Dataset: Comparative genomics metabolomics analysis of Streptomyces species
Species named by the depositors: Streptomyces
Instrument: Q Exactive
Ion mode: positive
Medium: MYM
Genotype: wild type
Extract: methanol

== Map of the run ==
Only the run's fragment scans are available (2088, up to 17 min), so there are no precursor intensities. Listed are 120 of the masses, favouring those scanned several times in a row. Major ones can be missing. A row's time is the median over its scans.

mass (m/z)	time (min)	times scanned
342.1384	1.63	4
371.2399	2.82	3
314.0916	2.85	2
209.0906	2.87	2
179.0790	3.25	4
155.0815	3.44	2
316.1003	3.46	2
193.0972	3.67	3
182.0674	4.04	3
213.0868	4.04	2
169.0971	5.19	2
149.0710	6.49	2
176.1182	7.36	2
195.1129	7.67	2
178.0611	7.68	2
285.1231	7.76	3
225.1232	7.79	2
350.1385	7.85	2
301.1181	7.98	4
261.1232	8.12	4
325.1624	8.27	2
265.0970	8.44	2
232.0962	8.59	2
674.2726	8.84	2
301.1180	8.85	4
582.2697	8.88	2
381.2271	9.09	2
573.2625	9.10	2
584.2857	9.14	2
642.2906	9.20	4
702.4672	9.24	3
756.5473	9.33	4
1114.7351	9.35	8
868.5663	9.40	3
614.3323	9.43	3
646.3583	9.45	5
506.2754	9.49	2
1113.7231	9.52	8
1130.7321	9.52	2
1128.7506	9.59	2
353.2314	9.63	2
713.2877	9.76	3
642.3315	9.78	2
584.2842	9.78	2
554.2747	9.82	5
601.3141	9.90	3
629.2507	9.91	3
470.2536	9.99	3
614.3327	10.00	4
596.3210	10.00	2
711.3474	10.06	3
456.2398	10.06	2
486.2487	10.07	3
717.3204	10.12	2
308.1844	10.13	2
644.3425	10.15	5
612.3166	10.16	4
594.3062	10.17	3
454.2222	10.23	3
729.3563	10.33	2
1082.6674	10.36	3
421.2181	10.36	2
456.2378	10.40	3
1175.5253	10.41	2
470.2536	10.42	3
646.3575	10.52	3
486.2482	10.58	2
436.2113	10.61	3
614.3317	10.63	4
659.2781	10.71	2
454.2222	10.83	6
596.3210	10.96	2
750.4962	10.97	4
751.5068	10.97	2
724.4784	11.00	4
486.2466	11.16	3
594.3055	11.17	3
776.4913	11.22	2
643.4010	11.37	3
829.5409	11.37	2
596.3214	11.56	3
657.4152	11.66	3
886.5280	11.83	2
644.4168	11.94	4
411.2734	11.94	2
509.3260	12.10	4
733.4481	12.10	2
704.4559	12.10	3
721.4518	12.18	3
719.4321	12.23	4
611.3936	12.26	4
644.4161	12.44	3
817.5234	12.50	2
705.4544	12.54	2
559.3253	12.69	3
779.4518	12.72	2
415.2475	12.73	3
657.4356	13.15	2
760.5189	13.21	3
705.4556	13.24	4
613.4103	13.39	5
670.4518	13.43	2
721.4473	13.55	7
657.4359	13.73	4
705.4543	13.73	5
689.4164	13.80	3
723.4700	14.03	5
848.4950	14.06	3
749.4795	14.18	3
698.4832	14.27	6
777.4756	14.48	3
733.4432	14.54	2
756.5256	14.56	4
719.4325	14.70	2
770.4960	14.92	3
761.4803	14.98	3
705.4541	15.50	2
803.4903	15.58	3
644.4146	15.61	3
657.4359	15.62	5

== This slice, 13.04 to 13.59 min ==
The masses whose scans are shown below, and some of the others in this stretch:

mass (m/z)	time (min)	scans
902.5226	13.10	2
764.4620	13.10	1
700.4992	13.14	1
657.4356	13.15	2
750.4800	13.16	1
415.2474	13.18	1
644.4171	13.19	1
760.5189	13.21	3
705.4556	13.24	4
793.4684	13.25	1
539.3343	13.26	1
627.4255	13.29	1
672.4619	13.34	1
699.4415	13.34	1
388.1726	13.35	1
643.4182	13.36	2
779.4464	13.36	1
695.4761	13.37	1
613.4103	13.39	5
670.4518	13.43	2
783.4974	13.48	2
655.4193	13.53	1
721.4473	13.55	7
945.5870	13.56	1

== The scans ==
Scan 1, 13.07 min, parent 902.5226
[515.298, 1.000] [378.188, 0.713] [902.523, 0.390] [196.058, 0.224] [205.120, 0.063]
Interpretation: C47H77NNaO14+; most likely C47H77NO14 as [M+Na]+. No structure assigned.
Assigned peaks: 196.058: C7H11NNaO4+ | 205.120: C11H18NaO2+ | 378.188: C18H29NNaO6+ | 515.298: C28H44NaO7+ | 902.523: C47H77NNaO14+ precursor

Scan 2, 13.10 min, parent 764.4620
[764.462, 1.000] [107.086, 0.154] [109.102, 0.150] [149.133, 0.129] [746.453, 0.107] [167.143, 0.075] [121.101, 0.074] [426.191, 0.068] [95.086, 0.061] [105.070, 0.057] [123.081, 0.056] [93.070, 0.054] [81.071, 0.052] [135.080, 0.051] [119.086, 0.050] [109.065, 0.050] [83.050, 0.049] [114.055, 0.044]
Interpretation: Precursor loses H2O to 746.453. Small ions: 167.143 C11H19O+, 149.133 C11H17+, 135.080 C9H11O+, 123.081 C8H11O+, 121.101 C9H13+, 119.086 C9H11+, 114.055 C5H8NO2+, 109.102 C8H13+, 109.065 C7H9O+, 107.086 C8H11+, 105.070 C8H9+, 95.086 C7H11+, 93.070 C7H9+, 83.050 C5H7O+, 81.071 C6H9+.

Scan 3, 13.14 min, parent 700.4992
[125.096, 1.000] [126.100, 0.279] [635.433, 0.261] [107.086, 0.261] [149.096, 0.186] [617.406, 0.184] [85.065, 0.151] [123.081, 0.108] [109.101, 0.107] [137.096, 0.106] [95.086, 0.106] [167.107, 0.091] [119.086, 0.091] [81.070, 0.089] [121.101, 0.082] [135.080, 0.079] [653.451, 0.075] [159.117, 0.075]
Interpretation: Ranked ion formulas (unconfirmed): C38H70NO10+, score 0.58. If C38H70NO10+: fragment formulas: 167.107 C10H15O2+, 159.117 C12H15+, 149.096 C10H13O+, 137.096 C9H13O+, 135.080 C9H11O+, 125.096 C8H13O+, 123.081 C8H11O+, 121.101 C9H13+, 119.086 C9H11+, 109.101 C8H13+, 107.086 C8H11+, 95.086 C7H11+, 85.065 C5H9O+, 81.070 C6H9+.

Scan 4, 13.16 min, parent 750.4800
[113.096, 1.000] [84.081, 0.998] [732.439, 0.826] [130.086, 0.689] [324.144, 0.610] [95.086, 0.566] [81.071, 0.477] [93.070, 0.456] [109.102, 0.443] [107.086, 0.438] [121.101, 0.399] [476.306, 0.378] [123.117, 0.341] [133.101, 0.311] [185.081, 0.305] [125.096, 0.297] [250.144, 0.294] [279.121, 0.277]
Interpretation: Small ions: 133.101 C10H13+, 130.086 C6H12NO2+, 125.096 C8H13O+, 123.117 C9H15+, 121.101 C9H13+, 113.096 C7H13O+, 109.102 C8H13+, 107.086 C8H11+, 95.086 C7H11+, 93.070 C7H9+, 84.081 C5H10N+, 81.071 C6H9+.

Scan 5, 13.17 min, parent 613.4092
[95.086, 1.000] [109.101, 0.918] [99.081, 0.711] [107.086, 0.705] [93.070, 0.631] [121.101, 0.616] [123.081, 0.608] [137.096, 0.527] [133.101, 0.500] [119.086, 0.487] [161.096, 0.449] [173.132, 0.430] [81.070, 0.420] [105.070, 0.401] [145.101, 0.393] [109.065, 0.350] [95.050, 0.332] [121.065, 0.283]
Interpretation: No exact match. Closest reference: carbenoxolone, CC1(C(=O)O)CCC2(C)CCC3(C)C(=CC(=O)C4C5(C)CCC(OC(=O)CCC(=O)O)C(C)(C)C5CCC43C)C2C1 ([M+H]+ 571.3629), shifted by +42.0470 (+C3H6). Formula C37H56O7, [M+H]+. The scaffold is a hypothesis.
Assigned peaks: 81.070: C6H9+ | 93.070: C7H9+ | 95.050: C6H7O+ | 95.086: C7H11+ | 105.070: C8H9+ | 107.086: C8H11+ | 109.065: C7H9O+ | 109.101: C8H13+ | 119.086: C9H11+ | 121.065: C8H9O+ | 121.101: C9H13+ | 123.081: C8H11O+ | 133.101: C10H13+ | 137.096: C9H13O+ | 145.101: C11H13+ | 161.096: C11H13O+ | 173.132: C13H17+

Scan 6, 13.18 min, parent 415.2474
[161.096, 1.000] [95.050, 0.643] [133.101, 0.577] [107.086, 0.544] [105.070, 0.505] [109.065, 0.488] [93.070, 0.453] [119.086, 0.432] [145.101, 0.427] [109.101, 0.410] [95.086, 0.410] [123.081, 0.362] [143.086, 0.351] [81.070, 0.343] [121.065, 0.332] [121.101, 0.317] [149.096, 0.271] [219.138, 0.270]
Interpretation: Ion formula C25H35O5+; adduct and structure open.
Assigned peaks: 81.070: C6H9+ | 93.070: C7H9+ | 95.050: C6H7O+ | 95.086: C7H11+ | 105.070: C8H9+ | 107.086: C8H11+ | 109.065: C7H9O+ | 109.101: C8H13+ | 119.086: C9H11+ | 121.065: C8H9O+ | 121.101: C9H13+ | 123.081: C8H11O+ | 133.101: C10H13+ | 143.086: C11H11+ | 145.101: C11H13+ | 149.096: C10H13O+ | 161.096: C11H13O+ | 219.138: C14H19O2+

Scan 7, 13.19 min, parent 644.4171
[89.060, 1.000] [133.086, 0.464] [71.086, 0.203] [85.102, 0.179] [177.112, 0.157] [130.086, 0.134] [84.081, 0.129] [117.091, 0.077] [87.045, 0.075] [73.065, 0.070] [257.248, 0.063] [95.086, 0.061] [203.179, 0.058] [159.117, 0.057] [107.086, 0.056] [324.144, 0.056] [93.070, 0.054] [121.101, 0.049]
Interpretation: Best ion formula, uncertain: C37H58NO8+. A better scan would help confirm this.
Assigned peaks: 71.086: C5H11+ | 73.065: C4H9O+ | 84.081: C5H10N+ | 85.102: C6H13+ | 87.045: C4H7O2+ | 93.070: C7H9+ | 95.086: C7H11+ | 107.086: C8H11+ | 117.091: C6H13O2+ | 121.101: C9H13+ | 130.086: C6H12NO2+ | 159.117: C12H15+ | 203.179: C15H23+ | 257.248: C16H33O2+ | 324.144: C16H22NO6+

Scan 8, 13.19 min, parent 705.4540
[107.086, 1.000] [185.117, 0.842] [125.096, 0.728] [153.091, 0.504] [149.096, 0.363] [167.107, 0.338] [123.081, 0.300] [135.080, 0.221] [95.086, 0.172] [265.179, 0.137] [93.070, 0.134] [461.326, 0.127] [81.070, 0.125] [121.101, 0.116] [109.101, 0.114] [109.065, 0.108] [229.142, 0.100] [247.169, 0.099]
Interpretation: Best ion formula, uncertain: C40H65O10+.
Assigned peaks: 81.070: C6H9+ | 93.070: C7H9+ | 95.086: C7H11+ | 107.086: C8H11+ | 109.065: C7H9O+ | 109.101: C8H13+ | 121.101: C9H13+ | 123.081: C8H11O+ | 125.096: C8H13O+ | 135.080: C9H11O+ | 149.096: C10H13O+ | 153.091: C9H13O2+ | 167.107: C10H15O2+ | 185.117: C10H17O3+ | 247.169: C16H23O2+ | 265.179: C16H25O3+ | 461.326: C28H45O5+

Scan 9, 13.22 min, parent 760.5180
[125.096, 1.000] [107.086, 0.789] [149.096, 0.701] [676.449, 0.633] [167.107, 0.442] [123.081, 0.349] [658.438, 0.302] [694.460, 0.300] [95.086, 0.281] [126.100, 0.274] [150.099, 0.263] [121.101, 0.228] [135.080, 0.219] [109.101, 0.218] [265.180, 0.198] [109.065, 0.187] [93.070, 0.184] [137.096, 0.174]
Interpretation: Best ion formula, uncertain: C40H74NO12+.
Assigned peaks: 93.070: C7H9+ | 95.086: C7H11+ | 107.086: C8H11+ | 109.065: C7H9O+ | 109.101: C8H13+ | 121.101: C9H13+ | 123.081: C8H11O+ | 125.096: C8H13O+ | 135.080: C9H11O+ | 137.096: C9H13O+ | 149.096: C10H13O+ | 167.107: C10H15O2+ | 265.180: C16H25O3+

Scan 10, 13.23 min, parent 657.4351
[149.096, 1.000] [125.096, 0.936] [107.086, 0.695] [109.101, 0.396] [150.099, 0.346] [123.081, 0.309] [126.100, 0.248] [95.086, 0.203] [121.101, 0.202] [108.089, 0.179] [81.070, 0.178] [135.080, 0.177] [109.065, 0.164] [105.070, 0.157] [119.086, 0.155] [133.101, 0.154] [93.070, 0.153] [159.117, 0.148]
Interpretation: [M+H]+ of C39H60O8; a weak lead is C=CC=CCCC1OC2CCC3(C)OC4C(O)CC5(C)OC(CCC=C(C)C(C)=CC=O)C(C)CC5OC4CC3OC2CCC1(C)O or something close to it.
Assigned peaks: 81.070: C6H9+ | 93.070: C7H9+ | 95.086: C7H11+ | 105.070: C8H9+ | 107.086: C8H11+ | 109.065: C7H9O+ | 109.101: C8H13+ | 119.086: C9H11+ | 121.101: C9H13+ | 123.081: C8H11O+ | 125.096: C8H13O+ | 133.101: C10H13+ | 135.080: C9H11O+ | 149.096: C10H13O+ | 159.117: C12H15+
Candidates for C39H60O8 [M+H]+, with the chance of each: C=CC=CCCC1OC2CCC3(C)OC4C(O)CC5(C)OC(CCC=C(C)C(C)=CC=O)C(C)CC5OC4CC3OC2CCC1(C)O 17% | C=CC=CCCC1CC(C)(O)CC2OC3CC4OC5CC(C)C(CCC=C(C)C(C)=CC=O)OC5(C)CC(O)C4OC3(C)CCC2O1 10% | other 73%

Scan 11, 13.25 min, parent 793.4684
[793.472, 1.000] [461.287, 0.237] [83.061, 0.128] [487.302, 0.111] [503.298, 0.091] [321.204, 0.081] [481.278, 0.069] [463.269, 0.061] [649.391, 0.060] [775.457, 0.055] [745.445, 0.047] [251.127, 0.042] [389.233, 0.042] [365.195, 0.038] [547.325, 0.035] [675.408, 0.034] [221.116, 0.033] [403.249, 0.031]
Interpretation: Small ions: 83.061 C4H7N2+.

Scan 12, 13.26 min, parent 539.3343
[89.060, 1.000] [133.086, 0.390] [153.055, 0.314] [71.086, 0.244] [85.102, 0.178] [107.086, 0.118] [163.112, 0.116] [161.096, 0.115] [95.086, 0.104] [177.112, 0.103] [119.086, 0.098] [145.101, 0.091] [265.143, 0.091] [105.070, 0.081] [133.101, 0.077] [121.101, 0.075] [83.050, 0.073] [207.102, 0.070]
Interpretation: Best ion formula, uncertain: C33H47O6+. A better scan would help confirm this.
Assigned peaks: 71.086: C5H11+ | 83.050: C5H7O+ | 85.102: C6H13+ | 95.086: C7H11+ | 105.070: C8H9+ | 107.086: C8H11+ | 119.086: C9H11+ | 121.101: C9H13+ | 133.101: C10H13+ | 145.101: C11H13+ | 153.055: C8H9O3+ | 161.096: C11H13O+ | 163.112: C11H15O+ | 207.102: C12H15O3+ | 265.143: C15H21O4+

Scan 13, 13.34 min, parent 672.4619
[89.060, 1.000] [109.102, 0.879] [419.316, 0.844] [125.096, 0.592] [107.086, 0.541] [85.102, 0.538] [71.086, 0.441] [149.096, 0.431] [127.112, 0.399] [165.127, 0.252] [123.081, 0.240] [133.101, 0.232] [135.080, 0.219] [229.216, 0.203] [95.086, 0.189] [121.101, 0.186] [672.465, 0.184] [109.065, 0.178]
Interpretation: Small ions: 165.127 C11H17O+, 149.096 C10H13O+, 135.080 C9H11O+, 133.101 C10H13+, 127.112 C8H15O+, 125.096 C8H13O+, 123.081 C8H11O+, 121.101 C9H13+, 109.102 C8H13+, 109.065 C7H9O+, 107.086 C8H11+, 95.086 C7H11+, 89.060 C4H9O2+, 85.102 C6H13+. Ranked ion formulas (unconfirmed): C35H66N3O7S+, score 0.11; C36H67NO8P+, score 0.10.

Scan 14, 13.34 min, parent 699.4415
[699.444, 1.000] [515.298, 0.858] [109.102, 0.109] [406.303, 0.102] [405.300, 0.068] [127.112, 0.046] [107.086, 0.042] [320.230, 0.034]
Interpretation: Small ions: 127.112 C8H15O+, 109.102 C8H13+.

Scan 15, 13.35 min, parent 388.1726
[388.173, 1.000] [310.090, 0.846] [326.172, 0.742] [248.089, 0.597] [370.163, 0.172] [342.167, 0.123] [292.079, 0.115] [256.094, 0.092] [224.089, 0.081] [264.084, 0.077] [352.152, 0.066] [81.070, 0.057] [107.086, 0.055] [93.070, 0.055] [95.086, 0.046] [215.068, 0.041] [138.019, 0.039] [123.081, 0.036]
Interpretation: C19H27NNaO6+; most likely C19H27NO6 as [M+Na]+. No structure assigned.
Assigned peaks: 81.070: C6H9+ | 93.070: C7H9+ | 95.086: C7H11+ | 107.086: C8H11+ | 123.081: C8H11O+ | 138.019: C6H4NO3+ | 215.068: C11H12NaO3+ | 224.089: C9H15NNaO4+ | 248.089: C11H15NNaO4+ | 256.094: C13H15NNaO3+ | 264.084: C11H15NNaO5+ | 292.079: C12H15NNaO6+ | 326.172: C18H25NNaO3+ | 370.163: C19H25NNaO5+ | 388.173: C19H27NNaO6+ precursor
Candidates for C19H27NO6 [M+Na]+, with the chance of each: Harzianic acid, CCCC=CC=CC(O)=C1C(=O)C(CC(O)(C(=O)O)C(C)C)N(C)C1=O 44% | CCCC=CC=CC(O)=C1C(=O)NC(CC(O)(C(=O)O)C(C)CC)C1=O (in silico) 3% | other 53%

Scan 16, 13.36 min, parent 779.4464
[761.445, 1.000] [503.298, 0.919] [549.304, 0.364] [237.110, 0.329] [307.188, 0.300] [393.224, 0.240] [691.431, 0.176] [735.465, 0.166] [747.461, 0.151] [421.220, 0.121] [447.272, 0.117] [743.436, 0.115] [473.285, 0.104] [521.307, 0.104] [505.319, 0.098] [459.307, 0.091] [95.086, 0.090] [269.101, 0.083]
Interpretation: Small ions: 95.086 C7H11+.

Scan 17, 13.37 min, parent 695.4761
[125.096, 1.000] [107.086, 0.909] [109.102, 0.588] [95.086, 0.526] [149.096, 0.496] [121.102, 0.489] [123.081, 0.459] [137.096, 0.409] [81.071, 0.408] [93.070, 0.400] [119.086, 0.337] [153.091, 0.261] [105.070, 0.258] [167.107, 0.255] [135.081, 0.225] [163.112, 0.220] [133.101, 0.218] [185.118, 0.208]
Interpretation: Best ion formula, uncertain: C39H67O10+.
Assigned peaks: 81.071: C6H9+ | 93.070: C7H9+ | 95.086: C7H11+ | 105.070: C8H9+ | 107.086: C8H11+ | 109.102: C8H13+ | 119.086: C9H11+ | 121.102: C9H13+ | 123.081: C8H11O+ | 125.096: C8H13O+ | 133.101: C10H13+ | 135.081: C9H11O+ | 137.096: C9H13O+ | 149.096: C10H13O+ | 153.091: C9H13O2+ | 163.112: C11H15O+ | 167.107: C10H15O2+ | 185.118: C10H17O3+
Candidates for C39H66O10 [M+H]+, with the chance of each: CC1CC(C)C(O)(CO)OC1C1CC(C)C(C2(C)CCC(C3(C)CC(C)C4(OC(CC5CCC(C)C(C(C)C(=O)O)O5)CCC4C)O3)O2)O1 4% | COC1CC(CC2CCC(C)C(C(C)C(=O)O)O2)OC2(OC(C)(C3CCC(C)(C4OC(C5OC(O)C(C)CC5C)CC4C)O3)CC2C)C1C 4% | CC(=CC(C)C(=O)O)CCC(O)CC1CC(O)C(C)C2(O1)OC(C)(C1CCC(C)(C3OC(C4OC(CO)C(C)CC4C)CC3C)O1)CC2C 4% | other 88%

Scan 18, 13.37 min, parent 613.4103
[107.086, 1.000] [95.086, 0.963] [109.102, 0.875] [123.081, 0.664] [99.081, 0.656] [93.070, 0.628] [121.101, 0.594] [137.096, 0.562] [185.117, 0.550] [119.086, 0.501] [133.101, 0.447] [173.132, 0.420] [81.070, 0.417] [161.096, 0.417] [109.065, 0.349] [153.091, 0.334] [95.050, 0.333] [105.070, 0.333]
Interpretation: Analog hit: carbenoxolone | CC1(C(=O)O)CCC2(C)CCC3(C)C(=CC(=O)C4C5(C)CCC(OC(=O)CCC(=O)O)C(C)(C)C5CCC43C)C2C1 | [M+H]+ | delta +42.0470 | +C3H6. Likely C37H56O7, observed as [M+H]+. The link is tentative.
Assigned peaks: 81.070: C6H9+ | 93.070: C7H9+ | 95.050: C6H7O+ | 95.086: C7H11+ | 105.070: C8H9+ | 107.086: C8H11+ | 109.065: C7H9O+ | 109.102: C8H13+ | 119.086: C9H11+ | 121.101: C9H13+ | 123.081: C8H11O+ | 133.101: C10H13+ | 137.096: C9H13O+ | 161.096: C11H13O+ | 173.132: C13H17+

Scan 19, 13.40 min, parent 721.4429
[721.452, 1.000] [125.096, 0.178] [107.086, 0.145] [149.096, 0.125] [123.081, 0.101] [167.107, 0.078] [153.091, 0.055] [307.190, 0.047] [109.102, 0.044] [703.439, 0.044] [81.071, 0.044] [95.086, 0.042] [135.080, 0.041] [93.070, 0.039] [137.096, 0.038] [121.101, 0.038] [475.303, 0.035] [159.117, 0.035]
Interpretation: Small ions: 159.117 C12H15+, 149.096 C10H13O+, 137.096 C9H13O+, 135.080 C9H11O+, 125.096 C8H13O+, 123.081 C8H11O+, 121.101 C9H13+, 109.102 C8H13+, 107.086 C8H11+, 95.086 C7H11+, 93.070 C7H9+, 81.071 C6H9+.

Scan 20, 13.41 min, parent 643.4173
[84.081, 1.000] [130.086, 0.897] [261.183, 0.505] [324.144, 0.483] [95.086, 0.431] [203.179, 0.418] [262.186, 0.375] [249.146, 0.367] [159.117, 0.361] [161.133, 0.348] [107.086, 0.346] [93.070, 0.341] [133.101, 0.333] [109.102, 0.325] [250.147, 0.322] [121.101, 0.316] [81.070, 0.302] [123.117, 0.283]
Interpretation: Small ions: 161.133 C12H17+, 159.117 C12H15+, 133.101 C10H13+, 130.086 C6H12NO2+, 123.117 C9H15+, 121.101 C9H13+, 109.102 C8H13+, 107.086 C8H11+, 95.086 C7H11+, 93.070 C7H9+, 84.081 C5H10N+, 81.070 C6H9+.

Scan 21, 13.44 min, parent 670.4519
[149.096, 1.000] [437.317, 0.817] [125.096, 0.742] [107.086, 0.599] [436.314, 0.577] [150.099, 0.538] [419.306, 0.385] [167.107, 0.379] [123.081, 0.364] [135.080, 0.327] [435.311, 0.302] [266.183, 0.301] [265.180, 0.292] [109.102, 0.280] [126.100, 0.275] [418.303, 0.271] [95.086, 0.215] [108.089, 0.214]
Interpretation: Ion formula C36H64NO10+; adduct and structure open.
Assigned peaks: 95.086: C7H11+ | 107.086: C8H11+ | 109.102: C8H13+ | 123.081: C8H11O+ | 125.096: C8H13O+ | 135.080: C9H11O+ | 149.096: C10H13O+ | 167.107: C10H15O2+ | 265.180: C16H25O3+ | 435.311: C26H43O5+

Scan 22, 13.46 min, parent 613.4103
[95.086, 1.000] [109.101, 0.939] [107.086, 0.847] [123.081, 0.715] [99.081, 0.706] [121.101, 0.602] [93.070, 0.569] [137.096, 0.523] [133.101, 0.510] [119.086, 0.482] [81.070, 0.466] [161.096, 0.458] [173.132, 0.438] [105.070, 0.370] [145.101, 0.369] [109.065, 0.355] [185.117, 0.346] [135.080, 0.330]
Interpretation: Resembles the [M+H]+ spectrum of carbenoxolone (CC1(C(=O)O)CCC2(C)CCC3(C)C(=CC(=O)C4C5(C)CCC(OC(=O)CCC(=O)O)C(C)(C)C5CCC43C)C2C1, m/z 571.3629); the precursor differs by +C3H6. Likely C37H56O7, observed as [M+H]+. The scaffold is a hypothesis.
Assigned peaks: 81.070: C6H9+ | 93.070: C7H9+ | 95.086: C7H11+ | 105.070: C8H9+ | 107.086: C8H11+ | 109.065: C7H9O+ | 109.101: C8H13+ | 119.086: C9H11+ | 121.101: C9H13+ | 123.081: C8H11O+ | 133.101: C10H13+ | 135.080: C9H11O+ | 137.096: C9H13O+ | 145.101: C11H13+ | 161.096: C11H13O+ | 173.132: C13H17+

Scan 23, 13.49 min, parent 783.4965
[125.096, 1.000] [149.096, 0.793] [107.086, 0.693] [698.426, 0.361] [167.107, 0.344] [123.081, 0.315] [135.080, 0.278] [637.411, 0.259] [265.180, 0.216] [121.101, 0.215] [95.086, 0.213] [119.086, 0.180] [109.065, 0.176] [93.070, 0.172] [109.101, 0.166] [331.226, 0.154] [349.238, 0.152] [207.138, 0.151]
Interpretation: Small ions: 149.096 C10H13O+, 135.080 C9H11O+, 125.096 C8H13O+, 123.081 C8H11O+, 121.101 C9H13+, 119.086 C9H11+, 109.101 C8H13+, 109.065 C7H9O+, 107.086 C8H11+, 95.086 C7H11+, 93.070 C7H9+.

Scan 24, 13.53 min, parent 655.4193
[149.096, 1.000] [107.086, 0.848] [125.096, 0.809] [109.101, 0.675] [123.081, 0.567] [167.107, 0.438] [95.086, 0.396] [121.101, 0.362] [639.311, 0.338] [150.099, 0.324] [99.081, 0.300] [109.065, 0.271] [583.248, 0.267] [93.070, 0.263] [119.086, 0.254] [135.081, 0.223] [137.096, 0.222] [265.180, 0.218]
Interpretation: C37H60NaO8+; most likely C37H60O8 as [M+Na]+. No structure assigned. A better scan would help confirm this.
Assigned peaks: 93.070: C7H9+ | 95.086: C7H11+ | 99.081: C6H11O+ | 107.086: C8H11+ | 109.065: C7H9O+ | 109.101: C8H13+ | 119.086: C9H11+ | 121.101: C9H13+ | 123.081: C8H11O+ | 125.096: C8H13O+ | 135.081: C9H11O+ | 137.096: C9H13O+ | 149.096: C10H13O+ | 167.107: C10H15O2+ | 265.180: C16H25O3+

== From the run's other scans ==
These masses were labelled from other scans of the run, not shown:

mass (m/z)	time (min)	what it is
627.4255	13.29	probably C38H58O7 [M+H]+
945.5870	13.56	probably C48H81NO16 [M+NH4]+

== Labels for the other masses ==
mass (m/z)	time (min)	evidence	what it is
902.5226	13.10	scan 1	probably C47H77NO14 [M+Na]+
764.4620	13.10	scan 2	no label
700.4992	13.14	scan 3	no label
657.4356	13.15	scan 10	tentatively C=CC=CCCC1OC2CCC3(C)OC4C(O)CC5(C)OC(CCC=C(C)C(C)=CC=O)C(C)CC5OC4CC3OC2CCC1(C)O or an isomer, C39H60O8 [M+H]+
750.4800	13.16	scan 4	no label
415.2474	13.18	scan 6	C25H35O5+
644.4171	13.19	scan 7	tentatively C37H58NO8+
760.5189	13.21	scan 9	tentatively C40H74NO12+
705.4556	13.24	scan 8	tentatively C40H65O10+
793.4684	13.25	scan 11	no label
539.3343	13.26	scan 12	tentatively C33H47O6+
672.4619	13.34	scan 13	no label
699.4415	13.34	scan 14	no label
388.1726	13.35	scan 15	probably C19H27NO6 [M+Na]+
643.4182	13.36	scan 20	no label
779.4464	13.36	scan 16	no label
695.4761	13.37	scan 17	tentatively C39H67O10+
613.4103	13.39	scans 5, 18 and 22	probably C37H56O7 [M+H]+
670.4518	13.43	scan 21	C36H64NO10+
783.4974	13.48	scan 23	no label
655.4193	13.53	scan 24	probably C37H60O8 [M+Na]+
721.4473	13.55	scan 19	no label